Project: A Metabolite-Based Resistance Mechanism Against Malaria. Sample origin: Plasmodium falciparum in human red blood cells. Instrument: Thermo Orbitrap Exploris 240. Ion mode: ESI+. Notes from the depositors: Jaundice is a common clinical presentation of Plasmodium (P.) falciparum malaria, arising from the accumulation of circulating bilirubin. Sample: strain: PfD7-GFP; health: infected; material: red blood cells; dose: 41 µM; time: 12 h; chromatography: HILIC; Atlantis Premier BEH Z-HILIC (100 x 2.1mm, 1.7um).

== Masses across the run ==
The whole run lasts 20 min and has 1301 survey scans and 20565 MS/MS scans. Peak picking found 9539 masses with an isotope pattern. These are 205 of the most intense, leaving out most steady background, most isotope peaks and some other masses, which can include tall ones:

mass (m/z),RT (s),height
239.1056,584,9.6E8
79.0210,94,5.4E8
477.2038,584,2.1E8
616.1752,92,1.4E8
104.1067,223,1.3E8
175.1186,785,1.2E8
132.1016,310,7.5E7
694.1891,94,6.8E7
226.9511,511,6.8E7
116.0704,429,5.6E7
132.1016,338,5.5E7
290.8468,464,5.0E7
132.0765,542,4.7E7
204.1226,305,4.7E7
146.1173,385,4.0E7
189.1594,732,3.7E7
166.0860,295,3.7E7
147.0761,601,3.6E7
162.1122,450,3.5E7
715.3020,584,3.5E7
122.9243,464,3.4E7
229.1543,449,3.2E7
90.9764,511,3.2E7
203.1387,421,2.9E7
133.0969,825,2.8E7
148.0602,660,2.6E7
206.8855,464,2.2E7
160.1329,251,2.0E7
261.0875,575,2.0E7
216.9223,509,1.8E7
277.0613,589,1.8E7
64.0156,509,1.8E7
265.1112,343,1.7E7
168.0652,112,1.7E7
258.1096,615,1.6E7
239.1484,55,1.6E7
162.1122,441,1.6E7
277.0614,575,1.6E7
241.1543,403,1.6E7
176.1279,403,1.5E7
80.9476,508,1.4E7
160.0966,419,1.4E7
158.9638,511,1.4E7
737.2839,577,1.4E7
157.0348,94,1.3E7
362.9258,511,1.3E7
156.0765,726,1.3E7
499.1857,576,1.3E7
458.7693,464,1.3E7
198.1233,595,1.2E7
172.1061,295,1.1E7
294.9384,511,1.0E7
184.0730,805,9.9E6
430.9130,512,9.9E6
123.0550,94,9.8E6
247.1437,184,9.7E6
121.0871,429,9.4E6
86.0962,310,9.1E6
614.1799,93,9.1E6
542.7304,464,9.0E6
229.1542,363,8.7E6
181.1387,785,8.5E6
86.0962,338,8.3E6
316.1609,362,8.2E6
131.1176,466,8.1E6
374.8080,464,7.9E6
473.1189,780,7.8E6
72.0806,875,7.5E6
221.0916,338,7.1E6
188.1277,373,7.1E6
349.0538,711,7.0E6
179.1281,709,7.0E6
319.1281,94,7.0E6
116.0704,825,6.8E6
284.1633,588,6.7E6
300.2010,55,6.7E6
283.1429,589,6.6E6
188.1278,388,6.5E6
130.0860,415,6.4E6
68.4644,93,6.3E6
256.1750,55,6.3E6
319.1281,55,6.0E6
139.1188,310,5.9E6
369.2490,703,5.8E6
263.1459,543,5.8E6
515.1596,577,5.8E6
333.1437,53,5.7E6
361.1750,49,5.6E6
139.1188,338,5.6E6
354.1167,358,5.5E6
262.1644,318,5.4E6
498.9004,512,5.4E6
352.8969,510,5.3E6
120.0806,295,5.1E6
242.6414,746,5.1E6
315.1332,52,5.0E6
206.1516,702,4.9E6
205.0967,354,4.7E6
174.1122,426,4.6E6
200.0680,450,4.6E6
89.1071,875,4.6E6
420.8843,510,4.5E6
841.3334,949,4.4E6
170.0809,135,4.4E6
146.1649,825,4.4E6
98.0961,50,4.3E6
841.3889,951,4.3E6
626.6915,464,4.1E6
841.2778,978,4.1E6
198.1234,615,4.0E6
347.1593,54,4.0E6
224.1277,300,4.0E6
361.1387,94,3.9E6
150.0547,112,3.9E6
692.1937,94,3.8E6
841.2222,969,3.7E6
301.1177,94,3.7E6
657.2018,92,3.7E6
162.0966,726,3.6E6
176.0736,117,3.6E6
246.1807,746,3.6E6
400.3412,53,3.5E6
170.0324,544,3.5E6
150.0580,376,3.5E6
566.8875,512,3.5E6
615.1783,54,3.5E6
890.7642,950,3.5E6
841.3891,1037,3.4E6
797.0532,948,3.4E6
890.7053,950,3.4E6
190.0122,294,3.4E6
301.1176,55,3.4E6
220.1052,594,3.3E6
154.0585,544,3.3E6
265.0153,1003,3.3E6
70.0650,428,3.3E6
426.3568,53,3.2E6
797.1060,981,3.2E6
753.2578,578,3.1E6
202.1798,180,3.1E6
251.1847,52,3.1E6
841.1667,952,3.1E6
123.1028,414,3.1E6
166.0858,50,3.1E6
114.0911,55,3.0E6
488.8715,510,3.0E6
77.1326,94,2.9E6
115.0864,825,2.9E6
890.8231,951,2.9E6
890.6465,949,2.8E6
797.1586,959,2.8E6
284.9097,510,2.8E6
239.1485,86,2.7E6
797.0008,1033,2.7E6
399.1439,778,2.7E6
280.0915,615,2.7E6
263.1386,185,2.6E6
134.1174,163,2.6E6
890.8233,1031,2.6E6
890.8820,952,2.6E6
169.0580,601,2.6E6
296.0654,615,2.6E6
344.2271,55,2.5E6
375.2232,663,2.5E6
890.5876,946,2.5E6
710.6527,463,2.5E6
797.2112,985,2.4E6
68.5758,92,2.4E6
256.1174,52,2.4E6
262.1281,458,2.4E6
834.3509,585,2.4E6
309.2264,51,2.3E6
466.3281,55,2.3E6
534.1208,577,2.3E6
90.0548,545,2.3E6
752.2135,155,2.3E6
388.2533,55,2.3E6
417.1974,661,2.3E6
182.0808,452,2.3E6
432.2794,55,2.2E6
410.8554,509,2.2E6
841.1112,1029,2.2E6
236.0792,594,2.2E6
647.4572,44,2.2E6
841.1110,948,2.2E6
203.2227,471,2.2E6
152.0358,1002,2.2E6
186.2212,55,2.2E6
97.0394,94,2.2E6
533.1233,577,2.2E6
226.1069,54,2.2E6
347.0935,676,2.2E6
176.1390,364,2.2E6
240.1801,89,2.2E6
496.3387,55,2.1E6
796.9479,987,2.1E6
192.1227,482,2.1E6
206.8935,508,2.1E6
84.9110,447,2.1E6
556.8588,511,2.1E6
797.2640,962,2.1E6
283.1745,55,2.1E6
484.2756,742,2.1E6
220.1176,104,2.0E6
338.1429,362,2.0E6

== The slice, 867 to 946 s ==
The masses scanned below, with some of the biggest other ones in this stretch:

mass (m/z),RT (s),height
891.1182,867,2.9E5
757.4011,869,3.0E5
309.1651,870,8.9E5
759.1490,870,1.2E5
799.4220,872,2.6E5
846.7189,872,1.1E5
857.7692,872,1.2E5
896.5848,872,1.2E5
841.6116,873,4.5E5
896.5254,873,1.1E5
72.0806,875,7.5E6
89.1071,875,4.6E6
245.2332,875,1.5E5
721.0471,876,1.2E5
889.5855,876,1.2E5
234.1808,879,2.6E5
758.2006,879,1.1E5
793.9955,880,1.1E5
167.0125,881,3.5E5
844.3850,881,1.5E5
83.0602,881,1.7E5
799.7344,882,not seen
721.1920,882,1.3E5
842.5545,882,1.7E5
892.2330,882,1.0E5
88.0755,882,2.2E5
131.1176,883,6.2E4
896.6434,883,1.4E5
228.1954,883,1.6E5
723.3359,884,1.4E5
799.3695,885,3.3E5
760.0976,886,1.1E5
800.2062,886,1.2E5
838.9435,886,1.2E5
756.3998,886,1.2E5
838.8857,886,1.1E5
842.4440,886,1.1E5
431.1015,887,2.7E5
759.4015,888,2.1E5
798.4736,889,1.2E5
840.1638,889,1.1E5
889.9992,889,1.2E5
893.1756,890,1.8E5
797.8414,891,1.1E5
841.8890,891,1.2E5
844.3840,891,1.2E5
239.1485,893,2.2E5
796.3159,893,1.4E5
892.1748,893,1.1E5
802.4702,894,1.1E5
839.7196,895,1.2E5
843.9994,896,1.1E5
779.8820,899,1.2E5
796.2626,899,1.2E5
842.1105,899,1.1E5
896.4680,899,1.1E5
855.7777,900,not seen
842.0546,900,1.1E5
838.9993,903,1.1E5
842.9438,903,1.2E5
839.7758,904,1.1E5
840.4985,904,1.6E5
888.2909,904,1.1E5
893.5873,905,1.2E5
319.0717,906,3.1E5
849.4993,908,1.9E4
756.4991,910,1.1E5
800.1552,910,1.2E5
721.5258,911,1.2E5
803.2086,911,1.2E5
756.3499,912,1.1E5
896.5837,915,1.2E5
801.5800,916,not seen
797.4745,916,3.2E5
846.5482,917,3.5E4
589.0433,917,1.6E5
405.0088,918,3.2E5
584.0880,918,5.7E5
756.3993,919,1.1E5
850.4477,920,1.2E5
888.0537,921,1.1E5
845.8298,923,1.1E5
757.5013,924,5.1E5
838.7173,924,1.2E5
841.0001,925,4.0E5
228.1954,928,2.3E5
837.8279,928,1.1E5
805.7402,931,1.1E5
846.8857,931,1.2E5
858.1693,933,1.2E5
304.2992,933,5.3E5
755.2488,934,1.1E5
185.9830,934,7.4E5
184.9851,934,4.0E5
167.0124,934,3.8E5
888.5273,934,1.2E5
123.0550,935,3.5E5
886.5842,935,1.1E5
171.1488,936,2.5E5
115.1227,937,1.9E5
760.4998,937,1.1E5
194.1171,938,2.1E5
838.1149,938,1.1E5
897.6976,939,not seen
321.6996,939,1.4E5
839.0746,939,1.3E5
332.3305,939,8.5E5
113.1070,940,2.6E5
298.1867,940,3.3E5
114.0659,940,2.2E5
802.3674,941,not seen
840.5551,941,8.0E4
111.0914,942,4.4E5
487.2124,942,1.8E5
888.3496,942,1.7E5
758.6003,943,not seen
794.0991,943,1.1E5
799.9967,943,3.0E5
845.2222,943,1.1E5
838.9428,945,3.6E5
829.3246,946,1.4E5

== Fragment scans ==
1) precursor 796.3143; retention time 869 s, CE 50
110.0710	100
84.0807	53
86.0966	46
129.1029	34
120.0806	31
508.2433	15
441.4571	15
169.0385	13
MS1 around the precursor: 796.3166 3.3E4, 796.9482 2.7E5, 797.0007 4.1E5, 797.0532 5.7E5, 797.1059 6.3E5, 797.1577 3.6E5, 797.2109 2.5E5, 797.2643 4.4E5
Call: By mass alone: 120.0806 C8H10N+, 110.0710 C5H8N3+, 86.0966 C5H12N+, 84.0807 C5H10N+. Commonly read as 120.0806 (phenylalanine immonium), 110.0710 (histidine immonium), 86.0966 (leucine or isoleucine immonium), though other structures fit. The spectrum may be mixed.

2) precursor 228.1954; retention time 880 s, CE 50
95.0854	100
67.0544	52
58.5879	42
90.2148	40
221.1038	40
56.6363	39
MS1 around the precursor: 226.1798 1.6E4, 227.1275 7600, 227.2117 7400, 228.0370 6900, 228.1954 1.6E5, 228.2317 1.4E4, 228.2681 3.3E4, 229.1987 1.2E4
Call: The ion is C13H26NO2+. Some main peaks are unassigned, so the spectrum may be mixed.

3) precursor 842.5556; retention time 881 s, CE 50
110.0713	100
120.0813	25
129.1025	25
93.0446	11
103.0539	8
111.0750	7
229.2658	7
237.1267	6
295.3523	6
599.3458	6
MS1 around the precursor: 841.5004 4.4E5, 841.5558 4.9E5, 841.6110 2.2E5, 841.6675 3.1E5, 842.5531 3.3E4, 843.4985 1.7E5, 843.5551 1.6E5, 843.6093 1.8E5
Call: By mass alone: 129.1025 C6H13N2O+, 110.0713 C5H8N3+, 103.0539 C8H7+, 93.0446 C5H5N2+. Commonly read as 110.0713 (histidine immonium), though other structures fit. The spectrum may be mixed.

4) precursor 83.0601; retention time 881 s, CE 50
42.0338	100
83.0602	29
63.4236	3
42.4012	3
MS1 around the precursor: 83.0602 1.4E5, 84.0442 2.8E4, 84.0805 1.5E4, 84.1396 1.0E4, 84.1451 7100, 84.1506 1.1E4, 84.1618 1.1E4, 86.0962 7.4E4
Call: The ion is C4H7N2+. A better scan would help confirm this. (p = 0.97).
Peak assignments:
  83.0602 C4H7N2+ (precursor)
  42.0338 C2H4N+ loss of C2H3N

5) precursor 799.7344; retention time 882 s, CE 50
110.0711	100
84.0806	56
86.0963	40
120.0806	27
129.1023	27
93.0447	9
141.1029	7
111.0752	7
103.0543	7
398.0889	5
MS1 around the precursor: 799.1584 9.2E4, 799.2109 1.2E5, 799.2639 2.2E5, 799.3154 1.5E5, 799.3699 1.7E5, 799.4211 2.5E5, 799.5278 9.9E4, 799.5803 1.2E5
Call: By mass alone: 129.1023 C6H13N2O+, 120.0806 C8H10N+, 110.0711 C5H8N3+, 103.0543 C8H7+, 93.0447 C5H5N2+, 86.0963 C5H12N+, 84.0806 C5H10N+. Commonly read as 120.0806 (phenylalanine immonium), 110.0711 (histidine immonium), 86.0963 (leucine or isoleucine immonium), though other structures fit.

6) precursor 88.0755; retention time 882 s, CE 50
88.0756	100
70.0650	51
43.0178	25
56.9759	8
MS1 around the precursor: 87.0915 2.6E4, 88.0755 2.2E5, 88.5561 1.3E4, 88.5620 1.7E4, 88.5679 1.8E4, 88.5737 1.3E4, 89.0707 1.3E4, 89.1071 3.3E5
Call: Likely formula C4H9NO ([M+H]+, ion C4H10NO+). (p = 0.84).
Peak assignments:
  88.0756 C4H10NO+ (precursor)
  70.0650 C4H8N+ loss of H2O
  43.0178 C2H3O+ loss of C2H7N
Candidates for C4H9NO [M+H]+, with the chance of each:
  0.15 3-aminobut-3-en-2-ol, C=C(N)C(C)O
  0.06 2-(1-Aziridinyl)ethanol, OCCN1CC1
  0.04 (1-methylaziridin-2-yl)methanol, CN1CC1CO
  0.75 none of these

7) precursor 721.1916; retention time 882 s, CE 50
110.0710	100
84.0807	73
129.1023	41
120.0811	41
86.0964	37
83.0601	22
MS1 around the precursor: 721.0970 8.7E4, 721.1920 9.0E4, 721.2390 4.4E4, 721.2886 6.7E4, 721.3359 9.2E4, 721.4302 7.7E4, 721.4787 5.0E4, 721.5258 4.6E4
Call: By mass alone: 129.1023 C6H13N2O+, 120.0811 C8H10N+, 110.0710 C5H8N3+, 86.0964 C5H12N+, 84.0807 C5H10N+, 83.0601 C4H7N2+. Commonly read as 120.0811 (phenylalanine immonium), 110.0710 (histidine immonium), 86.0964 (leucine or isoleucine immonium), though other structures fit. The spectrum may be mixed.

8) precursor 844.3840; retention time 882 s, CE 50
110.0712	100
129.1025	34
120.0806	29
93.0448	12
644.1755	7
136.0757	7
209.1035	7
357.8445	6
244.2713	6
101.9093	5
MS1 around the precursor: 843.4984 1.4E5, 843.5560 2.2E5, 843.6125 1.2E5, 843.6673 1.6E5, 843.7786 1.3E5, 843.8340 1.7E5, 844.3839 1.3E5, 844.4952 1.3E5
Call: By mass alone: 136.0757 C8H10NO+, 129.1025 C6H13N2O+, 120.0806 C8H10N+, 110.0712 C5H8N3+, 93.0448 C5H5N2+. Commonly read as 120.0806 (phenylalanine immonium), 110.0712 (histidine immonium), though other structures fit. The spectrum may be mixed.

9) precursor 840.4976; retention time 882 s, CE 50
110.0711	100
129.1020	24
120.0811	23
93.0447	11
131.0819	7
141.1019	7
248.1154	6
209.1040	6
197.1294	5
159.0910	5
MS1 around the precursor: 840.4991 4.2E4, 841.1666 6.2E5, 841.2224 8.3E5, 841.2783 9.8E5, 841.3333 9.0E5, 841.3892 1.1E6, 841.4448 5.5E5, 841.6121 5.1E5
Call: By mass alone: 141.1019 C7H13N2O+, 129.1020 C6H13N2O+, 120.0811 C8H10N+, 110.0711 C5H8N3+, 93.0447 C5H5N2+. Commonly read as 120.0811 (phenylalanine immonium), 110.0711 (histidine immonium), though other structures fit. The spectrum may be mixed.

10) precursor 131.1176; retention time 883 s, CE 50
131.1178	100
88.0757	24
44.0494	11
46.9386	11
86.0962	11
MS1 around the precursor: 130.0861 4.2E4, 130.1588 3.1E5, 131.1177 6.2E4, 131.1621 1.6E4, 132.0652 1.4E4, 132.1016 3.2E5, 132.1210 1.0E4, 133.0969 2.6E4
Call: Likely formula C6H14N2O ([M+H]+, ion C6H15N2O+). (p = 0.76).
Peak assignments:
  131.1178 C6H15N2O+ (precursor)
  88.0757 C4H10NO+ loss of C2H5N
  86.0962 C5H12N+ loss of CH3NO
  44.0494 C2H6N+ loss of C4H9NO
Candidates for C6H14N2O [M+H]+, with the chance of each:
  0.08 isoleucinamide, CCC(C)C(N)C(N)=O
  0.04 CC(C)CC(N)C(N)=O
  0.88 none of these

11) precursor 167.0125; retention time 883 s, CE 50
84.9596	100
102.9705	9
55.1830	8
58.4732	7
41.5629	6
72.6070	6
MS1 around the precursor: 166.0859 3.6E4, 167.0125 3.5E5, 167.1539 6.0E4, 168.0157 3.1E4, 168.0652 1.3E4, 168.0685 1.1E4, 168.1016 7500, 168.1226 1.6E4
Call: Likely calcium adduct ion: CaC5H7N2O2+. A better scan would help confirm this. (p = 0.87)

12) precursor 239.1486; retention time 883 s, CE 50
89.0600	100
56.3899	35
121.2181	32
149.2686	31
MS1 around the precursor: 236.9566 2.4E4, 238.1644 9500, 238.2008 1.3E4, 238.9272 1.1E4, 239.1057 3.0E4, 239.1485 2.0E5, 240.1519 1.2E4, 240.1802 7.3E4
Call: The ion is C10H23O6+. A better scan would help confirm this. (p = 0.95).
Peak assignments:
  89.0600 C4H9O2+ loss of C6H14O4

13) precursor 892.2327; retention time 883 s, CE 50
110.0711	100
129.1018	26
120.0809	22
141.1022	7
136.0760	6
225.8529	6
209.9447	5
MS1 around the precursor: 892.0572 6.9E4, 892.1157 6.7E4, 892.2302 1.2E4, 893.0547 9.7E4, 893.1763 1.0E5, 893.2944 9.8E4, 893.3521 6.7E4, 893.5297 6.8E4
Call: By mass alone: 141.1022 C7H13N2O+, 136.0760 C8H10NO+, 129.1018 C6H13N2O+, 120.0809 C8H10N+, 110.0711 C5H8N3+. Commonly read as 120.0809 (phenylalanine immonium), 110.0711 (histidine immonium), though other structures fit. The spectrum may be mixed.

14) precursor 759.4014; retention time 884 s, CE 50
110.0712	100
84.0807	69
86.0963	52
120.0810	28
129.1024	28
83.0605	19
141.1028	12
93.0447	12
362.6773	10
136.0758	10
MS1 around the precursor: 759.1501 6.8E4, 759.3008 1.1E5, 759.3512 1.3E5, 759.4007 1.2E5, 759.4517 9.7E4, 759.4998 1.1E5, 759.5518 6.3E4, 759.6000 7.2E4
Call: By mass alone: 136.0758 C8H10NO+, 129.1024 C6H13N2O+, 120.0810 C8H10N+, 110.0712 C5H8N3+, 93.0447 C5H5N2+, 86.0963 C5H12N+, 84.0807 C5H10N+, 83.0605 C4H7N2+. Commonly read as 120.0810 (phenylalanine immonium), 110.0712 (histidine immonium), 86.0963 (leucine or isoleucine immonium), though other structures fit. The spectrum may be mixed.

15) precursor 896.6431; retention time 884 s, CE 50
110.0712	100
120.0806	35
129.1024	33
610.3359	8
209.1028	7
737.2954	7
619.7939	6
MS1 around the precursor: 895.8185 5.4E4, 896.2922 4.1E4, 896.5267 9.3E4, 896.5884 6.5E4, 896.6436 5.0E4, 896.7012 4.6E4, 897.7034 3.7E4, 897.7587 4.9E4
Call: By mass alone: 129.1024 C6H13N2O+, 120.0806 C8H10N+, 110.0712 C5H8N3+. Commonly read as 120.0806 (phenylalanine immonium), 110.0712 (histidine immonium), though other structures fit. The spectrum may be mixed.

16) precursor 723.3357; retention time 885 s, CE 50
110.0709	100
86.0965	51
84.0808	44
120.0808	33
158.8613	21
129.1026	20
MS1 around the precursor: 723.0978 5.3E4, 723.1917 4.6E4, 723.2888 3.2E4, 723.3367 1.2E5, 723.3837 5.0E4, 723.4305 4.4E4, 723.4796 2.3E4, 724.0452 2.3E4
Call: By mass alone: 120.0808 C8H10N+, 110.0709 C5H8N3+, 86.0965 C5H12N+, 84.0808 C5H10N+. Commonly read as 120.0808 (phenylalanine immonium), 110.0709 (histidine immonium), 86.0965 (leucine or isoleucine immonium), though other structures fit. The spectrum may be mixed.

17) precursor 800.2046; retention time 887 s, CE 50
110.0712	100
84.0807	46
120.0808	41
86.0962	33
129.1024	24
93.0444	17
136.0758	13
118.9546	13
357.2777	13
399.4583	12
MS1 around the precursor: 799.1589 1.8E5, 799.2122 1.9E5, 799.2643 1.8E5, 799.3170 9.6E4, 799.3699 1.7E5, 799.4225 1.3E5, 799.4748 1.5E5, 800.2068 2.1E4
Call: By mass alone: 136.0758 C8H10NO+, 129.1024 C6H13N2O+, 120.0808 C8H10N+, 110.0712 C5H8N3+, 93.0444 C5H5N2+, 86.0962 C5H12N+, 84.0807 C5H10N+. Commonly read as 120.0808 (phenylalanine immonium), 110.0712 (histidine immonium), 86.0962 (leucine or isoleucine immonium), though other structures fit. The spectrum may be mixed.

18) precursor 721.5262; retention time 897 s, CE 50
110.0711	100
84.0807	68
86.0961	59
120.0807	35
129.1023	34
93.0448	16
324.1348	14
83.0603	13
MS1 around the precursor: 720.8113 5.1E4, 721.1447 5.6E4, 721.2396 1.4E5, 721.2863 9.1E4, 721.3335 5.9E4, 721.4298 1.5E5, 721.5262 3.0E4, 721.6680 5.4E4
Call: By mass alone: 129.1023 C6H13N2O+, 120.0807 C8H10N+, 110.0711 C5H8N3+, 93.0448 C5H5N2+, 86.0961 C5H12N+, 84.0807 C5H10N+, 83.0603 C4H7N2+. Commonly read as 120.0807 (phenylalanine immonium), 110.0711 (histidine immonium), 86.0961 (leucine or isoleucine immonium), though other structures fit. The spectrum may be mixed.

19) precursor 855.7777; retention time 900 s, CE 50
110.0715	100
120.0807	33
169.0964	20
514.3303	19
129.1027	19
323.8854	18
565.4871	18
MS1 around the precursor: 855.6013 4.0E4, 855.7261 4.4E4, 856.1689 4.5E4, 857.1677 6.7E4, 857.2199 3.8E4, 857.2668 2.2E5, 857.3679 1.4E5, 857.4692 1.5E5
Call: By mass alone: 120.0807 C8H10N+, 110.0715 C5H8N3+. Commonly read as 120.0807 (phenylalanine immonium), 110.0715 (histidine immonium), though other structures fit.

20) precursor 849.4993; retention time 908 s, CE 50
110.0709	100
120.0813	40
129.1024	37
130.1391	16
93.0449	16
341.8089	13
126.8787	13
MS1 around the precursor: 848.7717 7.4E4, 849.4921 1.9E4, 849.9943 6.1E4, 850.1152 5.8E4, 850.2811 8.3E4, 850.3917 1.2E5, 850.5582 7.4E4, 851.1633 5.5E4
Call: By mass alone: 129.1024 C6H13N2O+, 110.0709 C5H8N3+, 93.0449 C5H5N2+. Commonly read as 110.0709 (histidine immonium), though other structures fit. The spectrum may be mixed.

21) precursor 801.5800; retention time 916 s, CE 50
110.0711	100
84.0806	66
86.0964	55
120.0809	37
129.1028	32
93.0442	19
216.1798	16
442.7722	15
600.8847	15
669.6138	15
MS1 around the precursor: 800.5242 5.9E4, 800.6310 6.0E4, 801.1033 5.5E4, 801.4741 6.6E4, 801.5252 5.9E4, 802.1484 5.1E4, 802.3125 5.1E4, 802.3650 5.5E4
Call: By mass alone: 120.0809 C8H10N+, 110.0711 C5H8N3+, 93.0442 C5H5N2+, 86.0964 C5H12N+, 84.0806 C5H10N+. Commonly read as 120.0809 (phenylalanine immonium), 110.0711 (histidine immonium), 86.0964 (leucine or isoleucine immonium), though other structures fit.

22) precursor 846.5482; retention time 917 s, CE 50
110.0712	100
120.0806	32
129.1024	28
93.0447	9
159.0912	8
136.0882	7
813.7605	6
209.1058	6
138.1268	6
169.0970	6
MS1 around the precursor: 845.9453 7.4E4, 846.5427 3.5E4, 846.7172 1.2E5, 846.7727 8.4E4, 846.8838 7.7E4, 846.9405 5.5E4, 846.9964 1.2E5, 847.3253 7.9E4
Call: By mass alone: 169.0970 C8H13N2O2+, 159.0912 C10H11N2+, 129.1024 C6H13N2O+, 120.0806 C8H10N+, 110.0712 C5H8N3+, 93.0447 C5H5N2+. Commonly read as 120.0806 (phenylalanine immonium), 110.0712 (histidine immonium), though other structures fit. The spectrum may be mixed.

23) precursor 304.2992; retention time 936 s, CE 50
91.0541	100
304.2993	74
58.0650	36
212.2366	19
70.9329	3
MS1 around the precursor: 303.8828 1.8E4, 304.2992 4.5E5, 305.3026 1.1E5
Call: [M]+ of C21H38N: Benzododecinium, CCCCCCCCCCCC[N+](C)(C)Cc1ccccc1, or an isomer much like it. (p = 0.97). Class: Benzene and substituted derivatives.
Peak assignments:
  304.2993 C21H38N+ (precursor)
  212.2366 C14H30N+ loss of C7H8
  91.0541 C7H7+
  58.0650 C3H8N+

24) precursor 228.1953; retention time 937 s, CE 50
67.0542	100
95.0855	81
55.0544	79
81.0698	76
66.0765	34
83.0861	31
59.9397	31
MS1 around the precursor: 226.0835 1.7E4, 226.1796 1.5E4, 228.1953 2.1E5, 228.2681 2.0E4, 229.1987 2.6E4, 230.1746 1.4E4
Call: The ion is C13H26NO2+. (p = 1.00).
Peak assignments:
  95.0855 C7H11+ loss of C6H15NO2
  83.0861 C6H11+ loss of C7H15NO2
  81.0698 C6H9+ loss of C7H17NO2
  67.0542 C5H7+ loss of C8H19NO2
  55.0544 C4H7+ loss of C9H19NO2

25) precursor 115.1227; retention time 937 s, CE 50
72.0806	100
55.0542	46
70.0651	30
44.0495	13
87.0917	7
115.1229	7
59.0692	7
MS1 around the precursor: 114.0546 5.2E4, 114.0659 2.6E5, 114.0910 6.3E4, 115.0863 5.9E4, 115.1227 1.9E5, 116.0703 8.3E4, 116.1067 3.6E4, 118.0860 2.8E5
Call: Likely formula C6H14N2 ([M+H]+, ion C6H15N2+). (p = 0.74).
Peak assignments:
  115.1229 C6H15N2+ (precursor)
  87.0917 C4H11N2+ loss of C2H4
  72.0806 C4H10N+ loss of C2H5N
  70.0651 C4H8N+ loss of C2H7N
  55.0542 C4H7+ loss of C2H8N2
  44.0495 C2H6N+ loss of C4H9N
Candidates for C6H14N2 [M+H]+, with the chance of each:
  0.05 2,4,5-trimethylimidazolidine, CC1NC(C)C(C)N1
  0.04 2-methyl-1,3-diazepane, CC1NCCCCN1
  0.04 N'-ethenylbutane-1,4-diamine, C=CNCCCCN
  0.03 2-(aziridin-1-yl)-2-methylpropan-1-amine, CC(C)(CN)N1CC1
  0.84 none of these

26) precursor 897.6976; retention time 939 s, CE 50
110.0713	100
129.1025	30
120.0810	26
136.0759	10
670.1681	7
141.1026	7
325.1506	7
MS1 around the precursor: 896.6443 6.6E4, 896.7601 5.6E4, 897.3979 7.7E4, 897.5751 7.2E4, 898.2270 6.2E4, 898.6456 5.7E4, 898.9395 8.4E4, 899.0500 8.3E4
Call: By mass alone: 136.0759 C8H10NO+, 129.1025 C6H13N2O+, 120.0810 C8H10N+, 110.0713 C5H8N3+. Commonly read as 120.0810 (phenylalanine immonium), 110.0713 (histidine immonium), though other structures fit.

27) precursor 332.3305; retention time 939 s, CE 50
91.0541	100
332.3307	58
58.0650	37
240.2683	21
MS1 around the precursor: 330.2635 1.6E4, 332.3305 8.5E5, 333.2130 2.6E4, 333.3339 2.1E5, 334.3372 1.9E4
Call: [M]+ of C23H42N: Benzyl-dimethyl-tetradecylammonium, CCCCCCCCCCCCCC[N+](C)(C)Cc1ccccc1, or an isomer much like it. (p = 0.97). Class: Benzene and substituted derivatives.
Peak assignments:
  332.3307 C23H42N+ (precursor)
  240.2683 C16H34N+ loss of C7H8
  91.0541 C7H7+
  58.0650 C3H8N+

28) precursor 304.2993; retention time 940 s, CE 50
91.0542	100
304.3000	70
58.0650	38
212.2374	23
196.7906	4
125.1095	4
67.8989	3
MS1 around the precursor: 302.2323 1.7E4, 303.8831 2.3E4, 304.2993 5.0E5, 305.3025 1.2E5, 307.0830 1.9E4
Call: The ion is C21H38N+. (p = 1.00). Class: Benzene and substituted derivatives.
Peak assignments:
  304.3000 C21H38N+ (precursor)
  212.2374 C14H30N+ loss of C7H8
  91.0542 C7H7+
  58.0650 C3H8N+

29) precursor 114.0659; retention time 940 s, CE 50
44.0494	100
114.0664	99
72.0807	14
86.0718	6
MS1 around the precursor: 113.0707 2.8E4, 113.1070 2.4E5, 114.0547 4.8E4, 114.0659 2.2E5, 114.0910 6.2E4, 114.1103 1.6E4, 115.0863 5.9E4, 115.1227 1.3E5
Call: Likely Creatinine, CN1CC(=O)NC1=N (C4H7N3O, [M+H]+). (p = 0.87). Class: Carboxylic acids and derivatives.
Peak assignments:
  114.0664 C4H8N3O+ (precursor)
  86.0718 C3H8N3+ loss of CO
  44.0494 C2H6N+ loss of C2H2N2O
Candidates for C4H7N3O [M+H]+, with the chance of each:
  0.87 Creatinine, CN1CC(=O)NC1=N
  0.13 none of these

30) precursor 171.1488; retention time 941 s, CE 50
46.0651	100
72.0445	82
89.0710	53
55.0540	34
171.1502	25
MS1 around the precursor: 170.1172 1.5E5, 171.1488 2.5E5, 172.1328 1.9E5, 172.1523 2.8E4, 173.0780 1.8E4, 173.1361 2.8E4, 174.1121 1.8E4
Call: Likely formula C9H18N2O ([M+H]+, ion C9H19N2O+). (p = 0.99). Class: Organic carbonic acids and derivatives.
Peak assignments:
  171.1502 C9H19N2O+ (precursor)
  89.0710 C3H9N2O+ loss of C6H10
  72.0445 C3H6NO+ loss of C6H13N
  55.0540 C4H7+ loss of C5H12N2O
  46.0651 C2H8N+ loss of C7H11NO
Candidates for C9H18N2O [M+H]+, with the chance of each:
  0.31 3-Cyclohexyl-1,1-dimethylurea, CN(C)C(=O)NC1CCCCC1
  0.69 none of these

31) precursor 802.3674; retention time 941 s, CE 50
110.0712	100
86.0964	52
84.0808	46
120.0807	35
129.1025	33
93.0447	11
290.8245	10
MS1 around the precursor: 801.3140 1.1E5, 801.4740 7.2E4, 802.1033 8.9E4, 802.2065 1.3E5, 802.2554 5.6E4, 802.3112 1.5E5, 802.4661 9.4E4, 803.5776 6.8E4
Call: By mass alone: 129.1025 C6H13N2O+, 120.0807 C8H10N+, 110.0712 C5H8N3+, 93.0447 C5H5N2+, 86.0964 C5H12N+, 84.0808 C5H10N+. Commonly read as 120.0807 (phenylalanine immonium), 110.0712 (histidine immonium), 86.0964 (leucine or isoleucine immonium), though other structures fit.

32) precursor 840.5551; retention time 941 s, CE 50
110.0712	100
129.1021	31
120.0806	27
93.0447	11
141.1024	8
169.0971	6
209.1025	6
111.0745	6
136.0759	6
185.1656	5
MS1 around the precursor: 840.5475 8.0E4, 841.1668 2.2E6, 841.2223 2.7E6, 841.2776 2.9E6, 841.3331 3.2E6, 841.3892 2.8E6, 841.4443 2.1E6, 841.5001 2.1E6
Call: By mass alone: 169.0971 C8H13N2O2+, 141.1024 C7H13N2O+, 136.0759 C8H10NO+, 129.1021 C6H13N2O+, 120.0806 C8H10N+, 110.0712 C5H8N3+, 93.0447 C5H5N2+. Commonly read as 120.0806 (phenylalanine immonium), 110.0712 (histidine immonium), though other structures fit. The spectrum may be mixed.

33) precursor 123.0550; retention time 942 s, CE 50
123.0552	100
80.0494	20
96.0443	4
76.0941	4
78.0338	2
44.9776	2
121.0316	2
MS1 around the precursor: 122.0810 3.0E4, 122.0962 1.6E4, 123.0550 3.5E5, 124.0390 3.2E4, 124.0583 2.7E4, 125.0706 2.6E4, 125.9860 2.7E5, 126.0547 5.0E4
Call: [M+H]+ of C6H6N2O; best candidate, uncertain: Nicotinamide, NC(=O)c1cccnc1. (p = 0.69). Class: Pyridines and derivatives.
Peak assignments:
  123.0552 C6H7N2O+ (precursor)
  96.0443 C5H6NO+ loss of HCN
  80.0494 C5H6N+ loss of HNCO
  78.0338 C5H4N+ loss of CH3NO
Candidates for C6H6N2O [M+H]+, with the chance of each:
  0.69 Nicotinamide, NC(=O)c1cccnc1
  0.31 none of these

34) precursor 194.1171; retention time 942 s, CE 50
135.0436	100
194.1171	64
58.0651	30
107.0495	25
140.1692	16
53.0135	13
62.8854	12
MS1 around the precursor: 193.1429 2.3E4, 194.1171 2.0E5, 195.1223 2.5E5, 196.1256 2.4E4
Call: Losses from the precursor: C3H9N to 135.0436. By mass alone: 107.0495 C7H7O+, 58.0651 C3H8N+.

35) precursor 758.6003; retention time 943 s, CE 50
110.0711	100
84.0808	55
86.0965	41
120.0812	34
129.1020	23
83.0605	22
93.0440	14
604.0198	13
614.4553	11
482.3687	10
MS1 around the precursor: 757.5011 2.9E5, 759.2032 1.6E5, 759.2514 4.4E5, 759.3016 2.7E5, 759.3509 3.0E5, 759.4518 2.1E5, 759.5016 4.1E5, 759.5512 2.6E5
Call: By mass alone: 129.1020 C6H13N2O+, 110.0711 C5H8N3+, 86.0965 C5H12N+, 84.0808 C5H10N+, 83.0605 C4H7N2+. Commonly read as 110.0711 (histidine immonium), 86.0965 (leucine or isoleucine immonium), 84.0808 (lysine or pipecolate immonium), though other structures fit. The spectrum may be mixed.

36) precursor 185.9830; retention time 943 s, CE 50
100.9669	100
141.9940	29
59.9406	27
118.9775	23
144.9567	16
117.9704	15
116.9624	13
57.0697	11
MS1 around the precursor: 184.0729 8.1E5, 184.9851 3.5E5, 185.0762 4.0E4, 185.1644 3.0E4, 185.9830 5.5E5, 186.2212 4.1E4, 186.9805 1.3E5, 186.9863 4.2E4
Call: Reads as inorganic or metal-containing ion. (p = 0.80)

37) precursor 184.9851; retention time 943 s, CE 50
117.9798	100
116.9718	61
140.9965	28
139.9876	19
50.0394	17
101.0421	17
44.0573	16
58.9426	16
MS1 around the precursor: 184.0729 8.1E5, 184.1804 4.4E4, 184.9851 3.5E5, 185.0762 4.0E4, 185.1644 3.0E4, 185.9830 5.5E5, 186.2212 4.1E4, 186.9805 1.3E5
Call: Reads as inorganic or metal-containing ion. (p = 0.80)

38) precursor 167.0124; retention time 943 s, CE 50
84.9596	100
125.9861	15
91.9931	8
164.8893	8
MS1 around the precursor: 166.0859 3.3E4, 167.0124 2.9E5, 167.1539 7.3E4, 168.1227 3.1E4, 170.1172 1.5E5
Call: Reads as inorganic or metal-containing ion. (p = 0.65)

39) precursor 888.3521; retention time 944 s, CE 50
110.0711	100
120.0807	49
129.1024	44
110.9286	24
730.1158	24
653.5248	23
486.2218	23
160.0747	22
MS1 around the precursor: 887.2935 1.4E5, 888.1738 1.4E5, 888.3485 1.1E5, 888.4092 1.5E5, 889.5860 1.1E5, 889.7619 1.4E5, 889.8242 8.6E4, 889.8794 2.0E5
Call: By mass alone: 129.1024 C6H13N2O+, 120.0807 C8H10N+, 110.0711 C5H8N3+. Commonly read as 120.0807 (phenylalanine immonium), 110.0711 (histidine immonium), though other structures fit. The spectrum may be mixed.

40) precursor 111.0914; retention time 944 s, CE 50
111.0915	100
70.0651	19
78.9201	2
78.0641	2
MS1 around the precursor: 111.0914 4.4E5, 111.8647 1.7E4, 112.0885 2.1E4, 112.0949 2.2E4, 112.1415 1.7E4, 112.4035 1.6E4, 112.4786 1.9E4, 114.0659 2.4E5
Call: The ion is C6H11N2+. (p = 0.99).
Peak assignments:
  111.0915 C6H11N2+ (precursor)
  70.0651 C4H8N+ loss of C2H3N

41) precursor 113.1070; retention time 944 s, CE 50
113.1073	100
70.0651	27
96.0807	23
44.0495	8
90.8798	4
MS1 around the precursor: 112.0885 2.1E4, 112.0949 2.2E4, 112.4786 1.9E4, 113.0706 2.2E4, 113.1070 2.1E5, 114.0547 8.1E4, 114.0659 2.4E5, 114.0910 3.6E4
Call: The ion is C6H13N2+. (p = 1.00).
Peak assignments:
  113.1073 C6H13N2+ (precursor)
  96.0807 C6H10N+ loss of NH3
  70.0651 C4H8N+ loss of C2H5N
  44.0495 C2H6N+ loss of C4H7N
Candidates for C6H12N2 [M+H]+, with the chance of each:
  0.06 2,4,5-trimethyl-2,3-dihydro-1H-imidazole, CC1=C(C)NC(C)N1
  0.06 5,6-dimethyl-1,2,3,6-tetrahydropyrazine, CC1=NCCNC1C
  0.06 1,2,3,6,7,8-hexahydro-1,4-diazocine, C1=NCCNCCC1
  0.03 1-[(2R)-pyrrolidin-2-yl]ethanimine, CC(=N)C1CCCN1
  0.79 none of these

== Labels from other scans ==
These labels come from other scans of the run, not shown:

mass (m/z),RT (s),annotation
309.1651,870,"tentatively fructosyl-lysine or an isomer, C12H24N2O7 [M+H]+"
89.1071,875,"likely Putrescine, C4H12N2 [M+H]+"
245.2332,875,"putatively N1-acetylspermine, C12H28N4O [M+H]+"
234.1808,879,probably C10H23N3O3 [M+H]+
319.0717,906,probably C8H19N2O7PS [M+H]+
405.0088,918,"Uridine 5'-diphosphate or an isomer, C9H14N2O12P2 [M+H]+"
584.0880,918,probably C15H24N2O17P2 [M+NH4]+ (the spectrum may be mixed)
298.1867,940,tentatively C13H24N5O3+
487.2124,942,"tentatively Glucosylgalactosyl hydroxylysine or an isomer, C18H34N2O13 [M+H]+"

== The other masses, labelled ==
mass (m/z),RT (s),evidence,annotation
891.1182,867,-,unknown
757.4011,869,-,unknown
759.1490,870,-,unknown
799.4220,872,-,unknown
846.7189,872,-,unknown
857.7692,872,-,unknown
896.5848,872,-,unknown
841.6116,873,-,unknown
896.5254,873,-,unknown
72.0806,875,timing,probably [M+H-NH3]+ of the molecule that gives 89.1071 (likely Putrescine)
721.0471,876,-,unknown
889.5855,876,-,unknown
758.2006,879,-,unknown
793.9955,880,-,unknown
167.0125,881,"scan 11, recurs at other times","probably a calcium adduct ion (perhaps background, or a peak's tail)"
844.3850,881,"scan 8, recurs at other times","unknown (perhaps background, or a peak's tail)"
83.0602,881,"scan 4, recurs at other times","probably C4H7N2+ (perhaps background, or a peak's tail)"
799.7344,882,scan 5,unknown
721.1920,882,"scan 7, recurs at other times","unknown (perhaps background, or a peak's tail)"
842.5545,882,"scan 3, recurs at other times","unknown (perhaps background, or a peak's tail)"
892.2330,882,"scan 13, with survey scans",probably an isotope peak of 890.2348
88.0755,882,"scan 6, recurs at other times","probably C4H9NO [M+H]+ (perhaps background, or a peak's tail)"
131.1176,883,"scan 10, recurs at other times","probably C6H14N2O [M+H]+ (perhaps background, or a peak's tail)"
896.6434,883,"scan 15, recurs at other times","unknown (perhaps background, or a peak's tail)"
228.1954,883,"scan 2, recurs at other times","probably C13H26NO2+ (the spectrum may be mixed) (perhaps background, or a peak's tail)"
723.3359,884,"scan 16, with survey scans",probably an isotope peak of 721.3347
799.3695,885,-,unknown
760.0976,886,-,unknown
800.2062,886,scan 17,unknown
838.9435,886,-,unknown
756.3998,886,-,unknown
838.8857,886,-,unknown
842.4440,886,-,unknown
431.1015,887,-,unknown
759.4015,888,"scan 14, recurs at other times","unknown (perhaps background, or a peak's tail)"
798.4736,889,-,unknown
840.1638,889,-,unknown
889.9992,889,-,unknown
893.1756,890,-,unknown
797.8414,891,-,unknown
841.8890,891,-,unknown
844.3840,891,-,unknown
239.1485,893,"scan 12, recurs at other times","probably C10H23O6+ (perhaps background, or a peak's tail)"
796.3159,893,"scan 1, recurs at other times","unknown (perhaps background, or a peak's tail)"
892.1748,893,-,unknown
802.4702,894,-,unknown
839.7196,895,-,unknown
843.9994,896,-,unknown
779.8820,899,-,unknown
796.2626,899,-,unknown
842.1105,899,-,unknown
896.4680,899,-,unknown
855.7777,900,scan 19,unknown
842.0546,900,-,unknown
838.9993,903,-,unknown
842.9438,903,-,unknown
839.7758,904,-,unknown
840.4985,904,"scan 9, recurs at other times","unknown (perhaps background, or a peak's tail)"
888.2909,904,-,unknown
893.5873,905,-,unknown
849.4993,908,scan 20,unknown
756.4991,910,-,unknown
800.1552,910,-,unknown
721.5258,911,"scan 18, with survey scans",probably an isotope peak of 721.1918
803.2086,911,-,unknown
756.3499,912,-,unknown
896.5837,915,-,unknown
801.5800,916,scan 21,unknown
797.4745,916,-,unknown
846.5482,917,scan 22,unknown
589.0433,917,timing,probably [M+Na]+ of the molecule that gives 584.0880 (C15H24N2O17P2)
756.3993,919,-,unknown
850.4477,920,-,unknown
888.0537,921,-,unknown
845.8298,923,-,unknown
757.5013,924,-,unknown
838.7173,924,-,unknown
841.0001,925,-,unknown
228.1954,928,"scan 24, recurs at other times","C13H26NO2+ (perhaps background, or a peak's tail)"
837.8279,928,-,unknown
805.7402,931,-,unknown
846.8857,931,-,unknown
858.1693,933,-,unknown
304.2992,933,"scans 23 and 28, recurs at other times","Benzododecinium or an isomer, C21H38N [M]+, usually a lab contaminant (perhaps background, or a peak's tail)"
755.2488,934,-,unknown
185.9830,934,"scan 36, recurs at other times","probably an inorganic or metal-containing ion (perhaps background, or a peak's tail)"
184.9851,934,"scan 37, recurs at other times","probably an inorganic or metal-containing ion (perhaps background, or a peak's tail)"
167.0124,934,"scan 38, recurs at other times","probably an inorganic or metal-containing ion (perhaps background, or a peak's tail)"
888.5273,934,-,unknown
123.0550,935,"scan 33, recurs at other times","tentatively Nicotinamide, C6H6N2O [M+H]+ (perhaps background, or a peak's tail)"
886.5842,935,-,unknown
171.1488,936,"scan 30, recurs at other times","probably C9H18N2O [M+H]+ (perhaps background, or a peak's tail)"
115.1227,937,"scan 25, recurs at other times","probably C6H14N2 [M+H]+ (perhaps background, or a peak's tail)"
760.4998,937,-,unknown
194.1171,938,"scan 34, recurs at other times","unknown (perhaps background, or a peak's tail)"
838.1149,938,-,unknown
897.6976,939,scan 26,unknown
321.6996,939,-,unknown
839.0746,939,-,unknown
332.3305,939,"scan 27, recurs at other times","Benzyl-dimethyl-tetradecylammonium or an isomer, C23H42N [M]+, usually a lab contaminant (perhaps background, or a peak's tail)"
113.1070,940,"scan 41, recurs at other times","C6H13N2+ (perhaps background, or a peak's tail)"
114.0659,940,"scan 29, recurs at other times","likely Creatinine, C4H7N3O [M+H]+ (perhaps background, or a peak's tail)"
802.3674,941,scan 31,unknown
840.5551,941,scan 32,unknown
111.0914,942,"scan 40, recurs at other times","C6H11N2+ (perhaps background, or a peak's tail)"
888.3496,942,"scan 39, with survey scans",probably an isotope peak of 887.3505
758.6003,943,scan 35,unknown
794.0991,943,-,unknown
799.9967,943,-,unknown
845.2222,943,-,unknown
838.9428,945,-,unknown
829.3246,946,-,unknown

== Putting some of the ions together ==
- At 875 s, 2 masses probably come from one molecule, likely Putrescine (C4H12N2): 89.1071 [M+H]+ and 72.0806 [M+H-NH3]+.
- At 918 s, 2 masses probably come from one molecule, C15H24N2O17P2: 584.0880 [M+NH4]+ and 589.0433 [M+Na]+.